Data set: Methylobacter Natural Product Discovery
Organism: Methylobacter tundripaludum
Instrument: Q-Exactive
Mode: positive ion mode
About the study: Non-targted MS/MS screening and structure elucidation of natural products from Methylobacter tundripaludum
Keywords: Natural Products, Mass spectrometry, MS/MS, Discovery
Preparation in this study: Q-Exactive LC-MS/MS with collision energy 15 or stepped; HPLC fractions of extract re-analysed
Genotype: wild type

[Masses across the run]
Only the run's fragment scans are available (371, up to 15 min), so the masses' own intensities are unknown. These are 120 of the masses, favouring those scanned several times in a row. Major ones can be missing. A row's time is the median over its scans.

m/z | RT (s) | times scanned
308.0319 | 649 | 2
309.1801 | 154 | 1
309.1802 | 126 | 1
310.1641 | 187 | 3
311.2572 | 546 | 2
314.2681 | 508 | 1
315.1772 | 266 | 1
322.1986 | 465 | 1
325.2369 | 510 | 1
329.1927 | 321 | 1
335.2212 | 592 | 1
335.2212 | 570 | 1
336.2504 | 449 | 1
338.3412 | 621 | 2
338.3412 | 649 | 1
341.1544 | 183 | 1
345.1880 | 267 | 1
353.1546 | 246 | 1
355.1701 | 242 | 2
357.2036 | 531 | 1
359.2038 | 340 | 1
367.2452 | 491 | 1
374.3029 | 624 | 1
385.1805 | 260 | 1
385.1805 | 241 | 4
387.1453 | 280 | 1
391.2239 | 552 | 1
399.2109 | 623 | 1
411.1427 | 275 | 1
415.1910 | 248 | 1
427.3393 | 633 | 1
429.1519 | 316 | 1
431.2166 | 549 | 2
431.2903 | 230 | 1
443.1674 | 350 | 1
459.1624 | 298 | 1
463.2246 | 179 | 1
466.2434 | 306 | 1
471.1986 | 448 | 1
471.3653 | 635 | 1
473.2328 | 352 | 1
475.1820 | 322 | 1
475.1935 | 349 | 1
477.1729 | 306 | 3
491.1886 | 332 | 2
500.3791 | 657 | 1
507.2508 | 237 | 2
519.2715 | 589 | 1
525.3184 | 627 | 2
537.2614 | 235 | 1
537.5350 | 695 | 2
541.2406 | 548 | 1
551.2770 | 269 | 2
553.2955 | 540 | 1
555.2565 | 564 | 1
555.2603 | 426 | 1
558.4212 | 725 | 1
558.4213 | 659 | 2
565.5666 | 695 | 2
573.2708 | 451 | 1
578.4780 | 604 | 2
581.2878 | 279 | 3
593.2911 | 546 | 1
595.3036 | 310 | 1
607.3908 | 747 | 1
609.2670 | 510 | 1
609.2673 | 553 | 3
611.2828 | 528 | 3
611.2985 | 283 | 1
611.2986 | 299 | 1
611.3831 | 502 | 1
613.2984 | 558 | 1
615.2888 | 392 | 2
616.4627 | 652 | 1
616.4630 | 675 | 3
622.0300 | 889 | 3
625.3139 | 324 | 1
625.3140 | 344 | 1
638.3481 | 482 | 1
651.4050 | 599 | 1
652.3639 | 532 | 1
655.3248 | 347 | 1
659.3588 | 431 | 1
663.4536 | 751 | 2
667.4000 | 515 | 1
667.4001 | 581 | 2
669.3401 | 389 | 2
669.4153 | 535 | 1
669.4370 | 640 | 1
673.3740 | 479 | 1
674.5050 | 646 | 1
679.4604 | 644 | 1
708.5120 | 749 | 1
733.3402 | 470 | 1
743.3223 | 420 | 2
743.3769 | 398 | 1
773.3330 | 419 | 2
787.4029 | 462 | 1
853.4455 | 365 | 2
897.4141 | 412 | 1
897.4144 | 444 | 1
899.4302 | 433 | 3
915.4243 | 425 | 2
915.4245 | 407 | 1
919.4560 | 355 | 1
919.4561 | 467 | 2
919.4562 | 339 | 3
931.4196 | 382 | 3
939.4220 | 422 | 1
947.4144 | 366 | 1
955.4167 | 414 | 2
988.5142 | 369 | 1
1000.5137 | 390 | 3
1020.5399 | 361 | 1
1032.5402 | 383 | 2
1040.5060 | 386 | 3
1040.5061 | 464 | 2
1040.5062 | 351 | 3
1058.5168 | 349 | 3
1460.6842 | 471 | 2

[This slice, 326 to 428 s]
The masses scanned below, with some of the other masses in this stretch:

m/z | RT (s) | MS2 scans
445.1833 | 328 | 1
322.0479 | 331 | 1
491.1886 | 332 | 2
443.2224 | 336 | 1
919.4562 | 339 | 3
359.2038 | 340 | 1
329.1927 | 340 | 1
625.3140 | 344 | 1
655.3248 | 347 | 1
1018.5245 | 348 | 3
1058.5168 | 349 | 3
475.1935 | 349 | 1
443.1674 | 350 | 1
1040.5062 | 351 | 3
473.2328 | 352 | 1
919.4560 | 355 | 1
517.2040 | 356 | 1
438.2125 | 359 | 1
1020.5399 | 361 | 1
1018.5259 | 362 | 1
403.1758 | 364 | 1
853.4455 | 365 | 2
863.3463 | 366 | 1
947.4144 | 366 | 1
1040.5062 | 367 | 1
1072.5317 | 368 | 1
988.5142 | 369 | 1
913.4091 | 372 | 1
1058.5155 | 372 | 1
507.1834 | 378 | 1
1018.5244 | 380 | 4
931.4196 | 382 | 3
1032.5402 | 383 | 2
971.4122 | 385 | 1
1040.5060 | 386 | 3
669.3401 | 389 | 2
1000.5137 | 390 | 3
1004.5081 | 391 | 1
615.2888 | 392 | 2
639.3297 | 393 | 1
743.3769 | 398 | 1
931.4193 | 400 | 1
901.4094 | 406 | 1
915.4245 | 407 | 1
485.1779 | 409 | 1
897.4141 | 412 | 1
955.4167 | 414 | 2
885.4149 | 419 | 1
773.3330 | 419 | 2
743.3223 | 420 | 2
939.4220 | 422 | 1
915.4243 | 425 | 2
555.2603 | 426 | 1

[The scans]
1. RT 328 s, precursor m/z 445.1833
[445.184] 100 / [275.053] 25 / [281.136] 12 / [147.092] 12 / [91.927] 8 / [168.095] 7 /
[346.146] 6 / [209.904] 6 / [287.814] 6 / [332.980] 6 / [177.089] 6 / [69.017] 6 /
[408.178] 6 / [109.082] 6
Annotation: By mass alone: 147.092 C9H11N2+. No confident formula. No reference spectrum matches.

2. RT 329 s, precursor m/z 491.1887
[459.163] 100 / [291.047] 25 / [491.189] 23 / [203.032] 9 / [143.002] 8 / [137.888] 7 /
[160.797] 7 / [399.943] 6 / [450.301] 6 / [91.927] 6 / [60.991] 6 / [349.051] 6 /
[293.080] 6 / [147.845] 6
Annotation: Likely formula C23H32O10 ([M+Na]+, ion C23H32NaO10+). (p = 0.74).
Peak formulas, by exact mass:
m/z 491.189 C23H32NaO10+ (precursor)
m/z 459.163 C22H28NaO9+ loss of CH4O
m/z 291.047 C12H12NaO7+
m/z 203.032 C9H8NaO4+

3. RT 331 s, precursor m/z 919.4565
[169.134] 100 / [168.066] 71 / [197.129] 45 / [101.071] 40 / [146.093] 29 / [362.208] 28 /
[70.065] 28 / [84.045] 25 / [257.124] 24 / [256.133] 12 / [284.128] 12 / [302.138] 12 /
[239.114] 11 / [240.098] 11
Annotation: By mass alone: 169.134 C9H17N2O+, 168.066 C8H10NO3+, 101.071 C4H9N2O+, 84.045 C4H6NO+, 70.065 C4H8N+. Often a marker: 84.045 (glutamate or glutamine fragment), 70.065 (proline immonium); isomers are possible. No confident formula. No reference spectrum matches.

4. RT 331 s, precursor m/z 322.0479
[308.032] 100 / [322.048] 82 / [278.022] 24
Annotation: No confident formula. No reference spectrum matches.

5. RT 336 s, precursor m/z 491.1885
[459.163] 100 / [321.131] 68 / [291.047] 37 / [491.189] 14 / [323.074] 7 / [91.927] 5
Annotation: Likely formula C23H32O10 ([M+Na]+, ion C23H32NaO10+). (p = 0.94).
Peak formulas, by exact mass:
m/z 491.189 C23H32NaO10+ (precursor)
m/z 459.163 C22H28NaO9+ loss of CH4O
m/z 323.074 C13H16NaO8+
m/z 321.131 C15H22NaO6+
m/z 291.047 C12H12NaO7+

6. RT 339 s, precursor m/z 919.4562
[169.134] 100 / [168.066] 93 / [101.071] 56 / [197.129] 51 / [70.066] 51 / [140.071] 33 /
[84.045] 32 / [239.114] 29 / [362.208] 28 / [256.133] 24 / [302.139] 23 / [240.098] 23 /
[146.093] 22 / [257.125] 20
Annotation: By mass alone: 169.134 C9H17N2O+, 168.066 C8H10NO3+, 140.071 C7H10NO2+, 101.071 C4H9N2O+, 84.045 C4H6NO+, 70.066 C4H8N+. Often a marker: 84.045 (glutamate or glutamine fragment), 70.066 (proline immonium); isomers are possible. No confident formula. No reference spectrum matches.

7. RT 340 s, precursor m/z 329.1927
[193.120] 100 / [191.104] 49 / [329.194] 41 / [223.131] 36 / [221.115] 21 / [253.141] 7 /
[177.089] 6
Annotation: No confident formula. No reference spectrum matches.

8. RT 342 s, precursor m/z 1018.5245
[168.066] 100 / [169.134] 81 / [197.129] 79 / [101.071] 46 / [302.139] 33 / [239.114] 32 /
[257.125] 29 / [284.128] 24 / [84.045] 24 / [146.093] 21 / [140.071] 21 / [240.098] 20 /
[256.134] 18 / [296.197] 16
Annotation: By mass alone: 169.134 C9H17N2O+, 168.066 C8H10NO3+, 140.071 C7H10NO2+, 101.071 C4H9N2O+, 84.045 C4H6NO+. Often a marker: 84.045 (glutamate or glutamine fragment); isomers are possible. No confident formula. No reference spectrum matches.

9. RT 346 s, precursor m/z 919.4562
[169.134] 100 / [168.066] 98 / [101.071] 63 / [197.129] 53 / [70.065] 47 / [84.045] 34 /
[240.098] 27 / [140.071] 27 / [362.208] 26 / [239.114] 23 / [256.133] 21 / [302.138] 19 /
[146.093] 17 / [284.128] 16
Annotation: By mass alone: 169.134 C9H17N2O+, 168.066 C8H10NO3+, 140.071 C7H10NO2+, 101.071 C4H9N2O+, 84.045 C4H6NO+, 70.065 C4H8N+. Often a marker: 84.045 (glutamate or glutamine fragment), 70.065 (proline immonium); isomers are possible. No confident formula. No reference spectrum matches.

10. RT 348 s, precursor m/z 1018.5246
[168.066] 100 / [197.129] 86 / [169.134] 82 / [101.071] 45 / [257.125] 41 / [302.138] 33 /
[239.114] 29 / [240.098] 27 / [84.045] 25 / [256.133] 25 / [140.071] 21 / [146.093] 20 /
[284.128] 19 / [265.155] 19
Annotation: By mass alone: 169.134 C9H17N2O+, 168.066 C8H10NO3+, 140.071 C7H10NO2+, 101.071 C4H9N2O+, 84.045 C4H6NO+. Often a marker: 84.045 (glutamate or glutamine fragment); isomers are possible. No confident formula. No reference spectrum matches.

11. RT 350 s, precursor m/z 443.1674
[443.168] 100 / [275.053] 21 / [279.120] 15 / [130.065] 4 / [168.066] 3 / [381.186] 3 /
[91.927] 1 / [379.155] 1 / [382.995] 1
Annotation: Best ion formula, uncertain: C22H28NaO8+. (p = 0.65).
Peak formulas, by exact mass:
m/z 443.168 C22H28NaO8+ (precursor)
m/z 279.120 C13H20NaO5+
m/z 275.053 C12H12NaO6+

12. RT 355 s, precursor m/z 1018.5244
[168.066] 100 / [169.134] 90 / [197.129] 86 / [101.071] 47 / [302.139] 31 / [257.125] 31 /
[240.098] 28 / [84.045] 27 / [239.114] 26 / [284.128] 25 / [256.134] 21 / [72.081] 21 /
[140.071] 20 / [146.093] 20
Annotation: By mass alone: 169.134 C9H17N2O+, 168.066 C8H10NO3+, 140.071 C7H10NO2+, 101.071 C4H9N2O+, 84.045 C4H6NO+, 72.081 C4H10N+. Often a marker: 84.045 (glutamate or glutamine fragment); isomers are possible. No confident formula. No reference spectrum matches.

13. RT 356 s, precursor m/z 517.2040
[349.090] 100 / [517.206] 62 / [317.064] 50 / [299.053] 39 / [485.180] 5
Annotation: Ion formula C25H34NaO10+; adduct and structure open. (p = 0.93).
Peak formulas, by exact mass:
m/z 517.206 C25H34NaO10+ (precursor)
m/z 485.180 C24H30NaO9+ loss of CH4O
m/z 317.064 C14H14NaO7+
m/z 299.053 C14H12NaO6+

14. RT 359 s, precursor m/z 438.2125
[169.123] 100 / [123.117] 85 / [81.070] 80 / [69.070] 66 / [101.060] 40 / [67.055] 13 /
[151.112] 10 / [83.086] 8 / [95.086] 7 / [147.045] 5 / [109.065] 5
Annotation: Likely formula C22H28O8 ([M+NH4]+, ion C22H32NO8+). (p = 0.87).
Peak formulas, by exact mass:
m/z 169.123 C10H17O2+
m/z 151.112 C10H15O+
m/z 147.045 C9H7O2+
m/z 123.117 C9H15+
m/z 109.065 C7H9O+
m/z 101.060 C5H9O2+
m/z 95.086 C7H11+
m/z 83.086 C6H11+
m/z 81.070 C6H9+
m/z 69.070 C5H9+
m/z 67.055 C5H7+

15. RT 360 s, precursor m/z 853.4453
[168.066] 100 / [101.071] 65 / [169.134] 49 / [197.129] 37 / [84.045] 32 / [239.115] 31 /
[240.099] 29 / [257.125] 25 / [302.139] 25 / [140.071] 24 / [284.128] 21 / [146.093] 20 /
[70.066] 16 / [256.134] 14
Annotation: Best ion formula, uncertain: C42H61N8O11+. (p = 0.59).
Peak formulas, by exact mass:
m/z 284.128 C17H18NO3+
m/z 256.134 C16H18NO2+
m/z 239.115 C10H15N4O3+
m/z 197.129 C10H17N2O2+
m/z 169.134 C9H17N2O+
m/z 168.066 C8H10NO3+
m/z 146.093 C5H12N3O2+
m/z 140.071 C7H10NO2+
m/z 101.071 C4H9N2O+
m/z 84.045 C4H6NO+
m/z 70.066 C4H8N+

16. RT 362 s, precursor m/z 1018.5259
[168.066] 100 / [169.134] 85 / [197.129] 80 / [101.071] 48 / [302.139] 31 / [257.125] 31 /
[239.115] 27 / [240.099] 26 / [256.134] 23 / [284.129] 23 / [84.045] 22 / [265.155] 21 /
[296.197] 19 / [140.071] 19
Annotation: By mass alone: 169.134 C9H17N2O+, 168.066 C8H10NO3+, 140.071 C7H10NO2+, 101.071 C4H9N2O+, 84.045 C4H6NO+. Often a marker: 84.045 (glutamate or glutamine fragment); isomers are possible. No confident formula. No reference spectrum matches.

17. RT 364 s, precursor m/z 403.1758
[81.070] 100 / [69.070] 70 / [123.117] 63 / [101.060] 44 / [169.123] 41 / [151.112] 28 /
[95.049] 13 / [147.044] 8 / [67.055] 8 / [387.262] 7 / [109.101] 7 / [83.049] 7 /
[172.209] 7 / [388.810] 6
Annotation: Comes out with scan 14, and together they fit one molecule, C22H28O8, as [M+NH4]+ there and [M+H-H2O]+ here. So this ion is probably C22H27O7+.
Peak formulas, by exact mass:
m/z 169.123 C10H17O2+
m/z 151.112 C10H15O+
m/z 147.044 C9H7O2+
m/z 123.117 C9H15+
m/z 109.101 C8H13+
m/z 101.060 C5H9O2+
m/z 95.049 C6H7O+
m/z 83.049 C5H7O+
m/z 81.070 C6H9+
m/z 69.070 C5H9+
m/z 67.055 C5H7+

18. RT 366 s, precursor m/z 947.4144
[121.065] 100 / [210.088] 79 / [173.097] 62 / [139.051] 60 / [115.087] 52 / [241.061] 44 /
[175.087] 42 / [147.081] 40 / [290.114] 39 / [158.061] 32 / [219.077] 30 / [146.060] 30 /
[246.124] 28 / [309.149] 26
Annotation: By mass alone: 121.065 C8H9O+, 115.087 C5H11N2O+. No confident formula. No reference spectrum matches.

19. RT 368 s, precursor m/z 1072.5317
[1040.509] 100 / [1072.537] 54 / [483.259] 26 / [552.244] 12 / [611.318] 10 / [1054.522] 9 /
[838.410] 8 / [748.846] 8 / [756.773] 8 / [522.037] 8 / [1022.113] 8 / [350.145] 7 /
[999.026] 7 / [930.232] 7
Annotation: Neutral losses: CH4O to 1040.509. No confident formula. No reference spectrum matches.

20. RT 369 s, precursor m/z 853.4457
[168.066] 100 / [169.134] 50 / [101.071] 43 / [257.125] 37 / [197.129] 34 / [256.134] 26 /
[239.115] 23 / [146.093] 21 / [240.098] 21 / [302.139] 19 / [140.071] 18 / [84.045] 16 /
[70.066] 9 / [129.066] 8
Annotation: Best ion formula, uncertain: C42H61N8O11+. (p = 0.59).
Peak formulas, by exact mass:
m/z 256.134 C16H18NO2+
m/z 239.115 C10H15N4O3+
m/z 197.129 C10H17N2O2+
m/z 169.134 C9H17N2O+
m/z 168.066 C8H10NO3+
m/z 146.093 C5H12N3O2+
m/z 140.071 C7H10NO2+
m/z 129.066 C5H9N2O2+
m/z 101.071 C4H9N2O+
m/z 84.045 C4H6NO+
m/z 70.066 C4H8N+

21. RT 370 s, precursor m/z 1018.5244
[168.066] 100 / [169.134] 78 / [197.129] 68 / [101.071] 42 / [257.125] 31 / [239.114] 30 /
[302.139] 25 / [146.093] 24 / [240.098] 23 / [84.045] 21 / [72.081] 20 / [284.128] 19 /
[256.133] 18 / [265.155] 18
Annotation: By mass alone: 169.134 C9H17N2O+, 168.066 C8H10NO3+, 101.071 C4H9N2O+, 84.045 C4H6NO+, 72.081 C4H10N+. Often a marker: 84.045 (glutamate or glutamine fragment); isomers are possible. No confident formula. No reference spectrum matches.

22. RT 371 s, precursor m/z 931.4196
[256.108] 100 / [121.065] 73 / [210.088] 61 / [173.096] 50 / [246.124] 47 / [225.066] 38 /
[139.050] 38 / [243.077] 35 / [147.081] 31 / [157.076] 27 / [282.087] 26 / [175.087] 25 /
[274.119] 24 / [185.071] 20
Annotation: Best ion formula, uncertain: C46H59N8O13+. (p = 0.59).
Peak formulas, by exact mass:
m/z 282.087 C15H12N3O3+
m/z 274.119 C14H16N3O3+
m/z 256.108 C14H14N3O2+
m/z 246.124 C13H16N3O2+
m/z 243.077 C13H11N2O3+
m/z 225.066 C13H9N2O2+
m/z 210.088 C9H12N3O3+
m/z 185.071 C11H9N2O+
m/z 175.087 C10H11N2O+
m/z 173.096 C12H13O+
m/z 157.076 C10H9N2+
m/z 147.081 C10H11O+
m/z 139.050 C6H7N2O2+
m/z 121.065 C8H9O+

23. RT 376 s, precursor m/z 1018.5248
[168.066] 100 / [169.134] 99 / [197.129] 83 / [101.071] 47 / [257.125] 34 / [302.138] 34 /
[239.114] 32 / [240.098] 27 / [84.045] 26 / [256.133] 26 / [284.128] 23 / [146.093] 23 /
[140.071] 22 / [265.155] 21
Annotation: By mass alone: 169.134 C9H17N2O+, 168.066 C8H10NO3+, 140.071 C7H10NO2+, 101.071 C4H9N2O+, 84.045 C4H6NO+. Often a marker: 84.045 (glutamate or glutamine fragment); isomers are possible. No confident formula. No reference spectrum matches.

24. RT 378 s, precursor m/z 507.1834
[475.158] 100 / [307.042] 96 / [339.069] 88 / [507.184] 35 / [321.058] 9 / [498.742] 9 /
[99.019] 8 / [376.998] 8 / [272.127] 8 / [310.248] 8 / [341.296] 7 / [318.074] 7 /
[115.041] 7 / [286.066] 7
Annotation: Neutral losses: CH4O to 475.158. By mass alone: 99.019 C3H3N2O2+. No confident formula. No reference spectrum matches.

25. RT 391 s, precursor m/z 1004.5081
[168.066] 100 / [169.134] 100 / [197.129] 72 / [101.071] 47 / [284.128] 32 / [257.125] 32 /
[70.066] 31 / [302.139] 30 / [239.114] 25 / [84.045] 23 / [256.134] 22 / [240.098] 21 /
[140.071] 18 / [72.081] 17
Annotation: Best ion formula, uncertain: C50H70N9O13+. (p = 0.53).
Peak formulas, by exact mass:
m/z 284.128 C17H18NO3+
m/z 256.134 C16H18NO2+
m/z 239.114 C10H15N4O3+
m/z 197.129 C10H17N2O2+
m/z 169.134 C9H17N2O+
m/z 168.066 C8H10NO3+
m/z 140.071 C7H10NO2+
m/z 101.071 C4H9N2O+
m/z 84.045 C4H6NO+
m/z 72.081 C4H10N+
m/z 70.066 C4H8N+

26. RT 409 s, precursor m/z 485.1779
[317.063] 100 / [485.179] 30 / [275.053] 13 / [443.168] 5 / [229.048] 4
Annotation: Likely formula C24H30O9 ([M+Na]+, ion C24H30NaO9+). (p = 0.91).
Peak formulas, by exact mass:
m/z 485.179 C24H30NaO9+ (precursor)
m/z 443.168 C22H28NaO8+ loss of C2H2O
m/z 317.063 C14H14NaO7+
m/z 275.053 C12H12NaO6+
m/z 229.048 C11H10NaO4+

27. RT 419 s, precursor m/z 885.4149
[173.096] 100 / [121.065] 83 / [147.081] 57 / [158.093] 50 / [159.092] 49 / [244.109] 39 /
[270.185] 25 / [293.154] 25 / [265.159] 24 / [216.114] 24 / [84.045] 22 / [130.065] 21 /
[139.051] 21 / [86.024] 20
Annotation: Best ion formula, uncertain: C45H57N8O11+. (p = 0.59).
Peak formulas, by exact mass:
m/z 293.154 C20H21O2+
m/z 270.185 C18H24NO+
m/z 265.159 C19H21O+
m/z 244.109 C13H14N3O2+
m/z 216.114 C12H14N3O+
m/z 173.096 C12H13O+
m/z 159.092 C10H11N2+
m/z 158.093 C6H12N3O2+
m/z 147.081 C10H11O+
m/z 139.051 C6H7N2O2+
m/z 130.065 C9H8N+
m/z 121.065 C8H9O+
m/z 86.024 C3H4NO2+
m/z 84.045 C4H6NO+

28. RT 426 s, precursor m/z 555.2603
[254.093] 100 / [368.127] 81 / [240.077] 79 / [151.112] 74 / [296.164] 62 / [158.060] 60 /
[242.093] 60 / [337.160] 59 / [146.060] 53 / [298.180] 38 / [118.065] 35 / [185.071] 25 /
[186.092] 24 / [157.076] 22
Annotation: Likely formula C32H34N4O5 ([M+H]+, ion C32H35N4O5+). (p = 0.91).
Peak formulas, by exact mass:
m/z 368.127 C24H18NO3+
m/z 337.160 C25H21O+
m/z 298.180 C19H24NO2+
m/z 296.164 C19H22NO2+
m/z 254.093 C14H12N3O2+
m/z 242.093 C13H12N3O2+
m/z 240.077 C13H10N3O2+
m/z 186.092 C12H12NO+
m/z 185.071 C11H9N2O+
m/z 158.060 C10H8NO+
m/z 157.076 C10H9N2+
m/z 151.112 C10H15O+
m/z 146.060 C9H8NO+
m/z 118.065 C8H8N+

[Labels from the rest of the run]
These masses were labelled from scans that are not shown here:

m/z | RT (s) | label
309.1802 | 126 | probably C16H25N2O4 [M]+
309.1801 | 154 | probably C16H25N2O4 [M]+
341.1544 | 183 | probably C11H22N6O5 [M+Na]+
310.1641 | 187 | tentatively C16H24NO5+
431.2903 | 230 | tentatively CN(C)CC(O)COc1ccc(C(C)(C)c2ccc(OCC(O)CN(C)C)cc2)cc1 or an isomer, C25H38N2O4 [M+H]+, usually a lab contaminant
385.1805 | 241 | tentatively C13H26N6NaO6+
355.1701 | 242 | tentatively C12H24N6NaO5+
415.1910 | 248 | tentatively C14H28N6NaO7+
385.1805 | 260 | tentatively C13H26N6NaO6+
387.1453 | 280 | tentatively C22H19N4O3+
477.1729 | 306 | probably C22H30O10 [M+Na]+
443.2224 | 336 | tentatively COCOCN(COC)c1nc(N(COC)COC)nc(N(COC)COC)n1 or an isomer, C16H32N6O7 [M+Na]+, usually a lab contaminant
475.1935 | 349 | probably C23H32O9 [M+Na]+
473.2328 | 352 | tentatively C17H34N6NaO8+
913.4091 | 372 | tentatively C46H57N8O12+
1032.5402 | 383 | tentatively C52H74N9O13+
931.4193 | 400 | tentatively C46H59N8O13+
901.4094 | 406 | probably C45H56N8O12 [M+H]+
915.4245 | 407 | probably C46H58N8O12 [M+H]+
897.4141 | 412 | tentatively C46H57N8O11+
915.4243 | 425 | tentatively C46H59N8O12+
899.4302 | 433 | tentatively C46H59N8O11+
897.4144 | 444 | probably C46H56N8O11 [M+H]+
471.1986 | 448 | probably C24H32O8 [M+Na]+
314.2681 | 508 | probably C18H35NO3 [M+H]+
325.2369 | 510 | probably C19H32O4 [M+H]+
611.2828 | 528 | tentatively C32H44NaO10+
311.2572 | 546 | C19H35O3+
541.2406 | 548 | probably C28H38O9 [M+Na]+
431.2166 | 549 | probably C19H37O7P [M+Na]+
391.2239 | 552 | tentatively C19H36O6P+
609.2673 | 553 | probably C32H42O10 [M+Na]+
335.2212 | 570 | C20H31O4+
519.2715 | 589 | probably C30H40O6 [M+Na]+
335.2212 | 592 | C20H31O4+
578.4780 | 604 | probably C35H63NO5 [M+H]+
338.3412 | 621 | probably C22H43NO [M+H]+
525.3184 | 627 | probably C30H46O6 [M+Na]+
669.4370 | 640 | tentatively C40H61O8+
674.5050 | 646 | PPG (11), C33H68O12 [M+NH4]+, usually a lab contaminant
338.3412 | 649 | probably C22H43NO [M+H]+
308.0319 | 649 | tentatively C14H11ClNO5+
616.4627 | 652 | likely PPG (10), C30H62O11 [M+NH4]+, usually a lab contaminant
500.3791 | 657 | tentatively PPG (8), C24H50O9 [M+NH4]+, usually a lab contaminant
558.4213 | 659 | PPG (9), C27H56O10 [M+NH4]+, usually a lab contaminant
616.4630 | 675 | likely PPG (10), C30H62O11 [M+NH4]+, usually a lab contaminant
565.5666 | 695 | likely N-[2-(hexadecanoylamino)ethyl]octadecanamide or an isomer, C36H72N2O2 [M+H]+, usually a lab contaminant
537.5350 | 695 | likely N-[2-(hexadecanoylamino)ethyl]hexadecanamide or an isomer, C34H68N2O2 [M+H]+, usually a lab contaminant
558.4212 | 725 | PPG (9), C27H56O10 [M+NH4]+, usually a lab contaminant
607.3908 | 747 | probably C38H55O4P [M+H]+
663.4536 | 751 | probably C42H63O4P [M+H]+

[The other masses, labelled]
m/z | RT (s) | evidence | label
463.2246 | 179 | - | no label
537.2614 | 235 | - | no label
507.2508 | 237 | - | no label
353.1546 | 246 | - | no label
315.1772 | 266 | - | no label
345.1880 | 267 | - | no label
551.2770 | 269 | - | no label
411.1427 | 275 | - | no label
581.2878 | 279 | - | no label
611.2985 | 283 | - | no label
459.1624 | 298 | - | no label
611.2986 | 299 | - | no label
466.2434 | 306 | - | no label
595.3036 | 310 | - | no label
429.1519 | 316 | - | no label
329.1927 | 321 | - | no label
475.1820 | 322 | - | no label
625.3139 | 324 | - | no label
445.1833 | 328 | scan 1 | no label
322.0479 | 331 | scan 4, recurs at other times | no label (perhaps background, or a peak's tail)
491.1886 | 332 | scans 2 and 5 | probably C23H32O10 [M+Na]+
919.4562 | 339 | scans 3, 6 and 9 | no label
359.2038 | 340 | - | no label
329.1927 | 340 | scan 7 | no label
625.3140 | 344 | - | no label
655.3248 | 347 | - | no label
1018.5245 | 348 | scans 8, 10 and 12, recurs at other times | no label (perhaps background, or a peak's tail)
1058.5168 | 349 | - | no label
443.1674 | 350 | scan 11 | tentatively C22H28NaO8+
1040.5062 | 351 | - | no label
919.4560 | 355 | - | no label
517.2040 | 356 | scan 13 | C25H34NaO10+
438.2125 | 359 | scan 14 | probably C22H28O8 [M+NH4]+
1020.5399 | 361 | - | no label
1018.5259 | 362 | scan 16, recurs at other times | no label (perhaps background, or a peak's tail)
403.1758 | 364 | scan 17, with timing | probably [M+H-H2O]+ of the molecule that gives 438.2125 (C22H28O8)
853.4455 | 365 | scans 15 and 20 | tentatively C42H61N8O11+
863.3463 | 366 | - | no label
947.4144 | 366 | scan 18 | no label
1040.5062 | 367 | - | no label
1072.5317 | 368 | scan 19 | no label
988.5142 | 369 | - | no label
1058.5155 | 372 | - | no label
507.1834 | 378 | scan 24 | no label
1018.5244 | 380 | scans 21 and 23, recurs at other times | no label (perhaps background, or a peak's tail)
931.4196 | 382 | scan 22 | tentatively C46H59N8O13+
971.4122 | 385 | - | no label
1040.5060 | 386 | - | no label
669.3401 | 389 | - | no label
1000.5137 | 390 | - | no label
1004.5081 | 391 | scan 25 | tentatively C50H70N9O13+
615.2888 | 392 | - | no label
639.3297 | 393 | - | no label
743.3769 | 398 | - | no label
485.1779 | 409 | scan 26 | probably C24H30O9 [M+Na]+
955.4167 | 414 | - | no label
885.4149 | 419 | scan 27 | tentatively C45H57N8O11+
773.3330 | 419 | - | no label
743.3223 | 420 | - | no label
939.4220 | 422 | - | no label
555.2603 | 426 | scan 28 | probably C32H34N4O5 [M+H]+
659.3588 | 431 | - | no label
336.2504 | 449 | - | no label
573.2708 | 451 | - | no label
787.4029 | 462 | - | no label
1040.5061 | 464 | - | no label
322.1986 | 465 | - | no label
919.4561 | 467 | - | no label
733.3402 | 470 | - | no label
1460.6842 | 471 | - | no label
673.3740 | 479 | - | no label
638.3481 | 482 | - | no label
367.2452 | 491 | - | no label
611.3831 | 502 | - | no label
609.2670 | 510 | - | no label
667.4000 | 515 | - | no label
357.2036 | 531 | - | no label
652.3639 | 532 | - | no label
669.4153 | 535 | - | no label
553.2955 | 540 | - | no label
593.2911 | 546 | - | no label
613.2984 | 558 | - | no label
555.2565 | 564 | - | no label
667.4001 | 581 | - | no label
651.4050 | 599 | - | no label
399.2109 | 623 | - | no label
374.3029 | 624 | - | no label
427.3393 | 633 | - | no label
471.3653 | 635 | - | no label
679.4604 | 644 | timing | probably [M+Na]+ of the molecule that gives 674.5050 (PPG (11)), usually a lab contaminant
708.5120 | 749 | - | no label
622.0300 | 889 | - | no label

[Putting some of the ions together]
- At 359 s, 2 masses probably come from one molecule, C22H28O8: 438.2125 [M+NH4]+ and 403.1758 [M+H-H2O]+.
- At 646 s, 2 masses probably come from one molecule, PPG (11) (C33H68O12), usually a lab contaminant: 674.5050 [M+NH4]+ and 679.4604 [M+Na]+.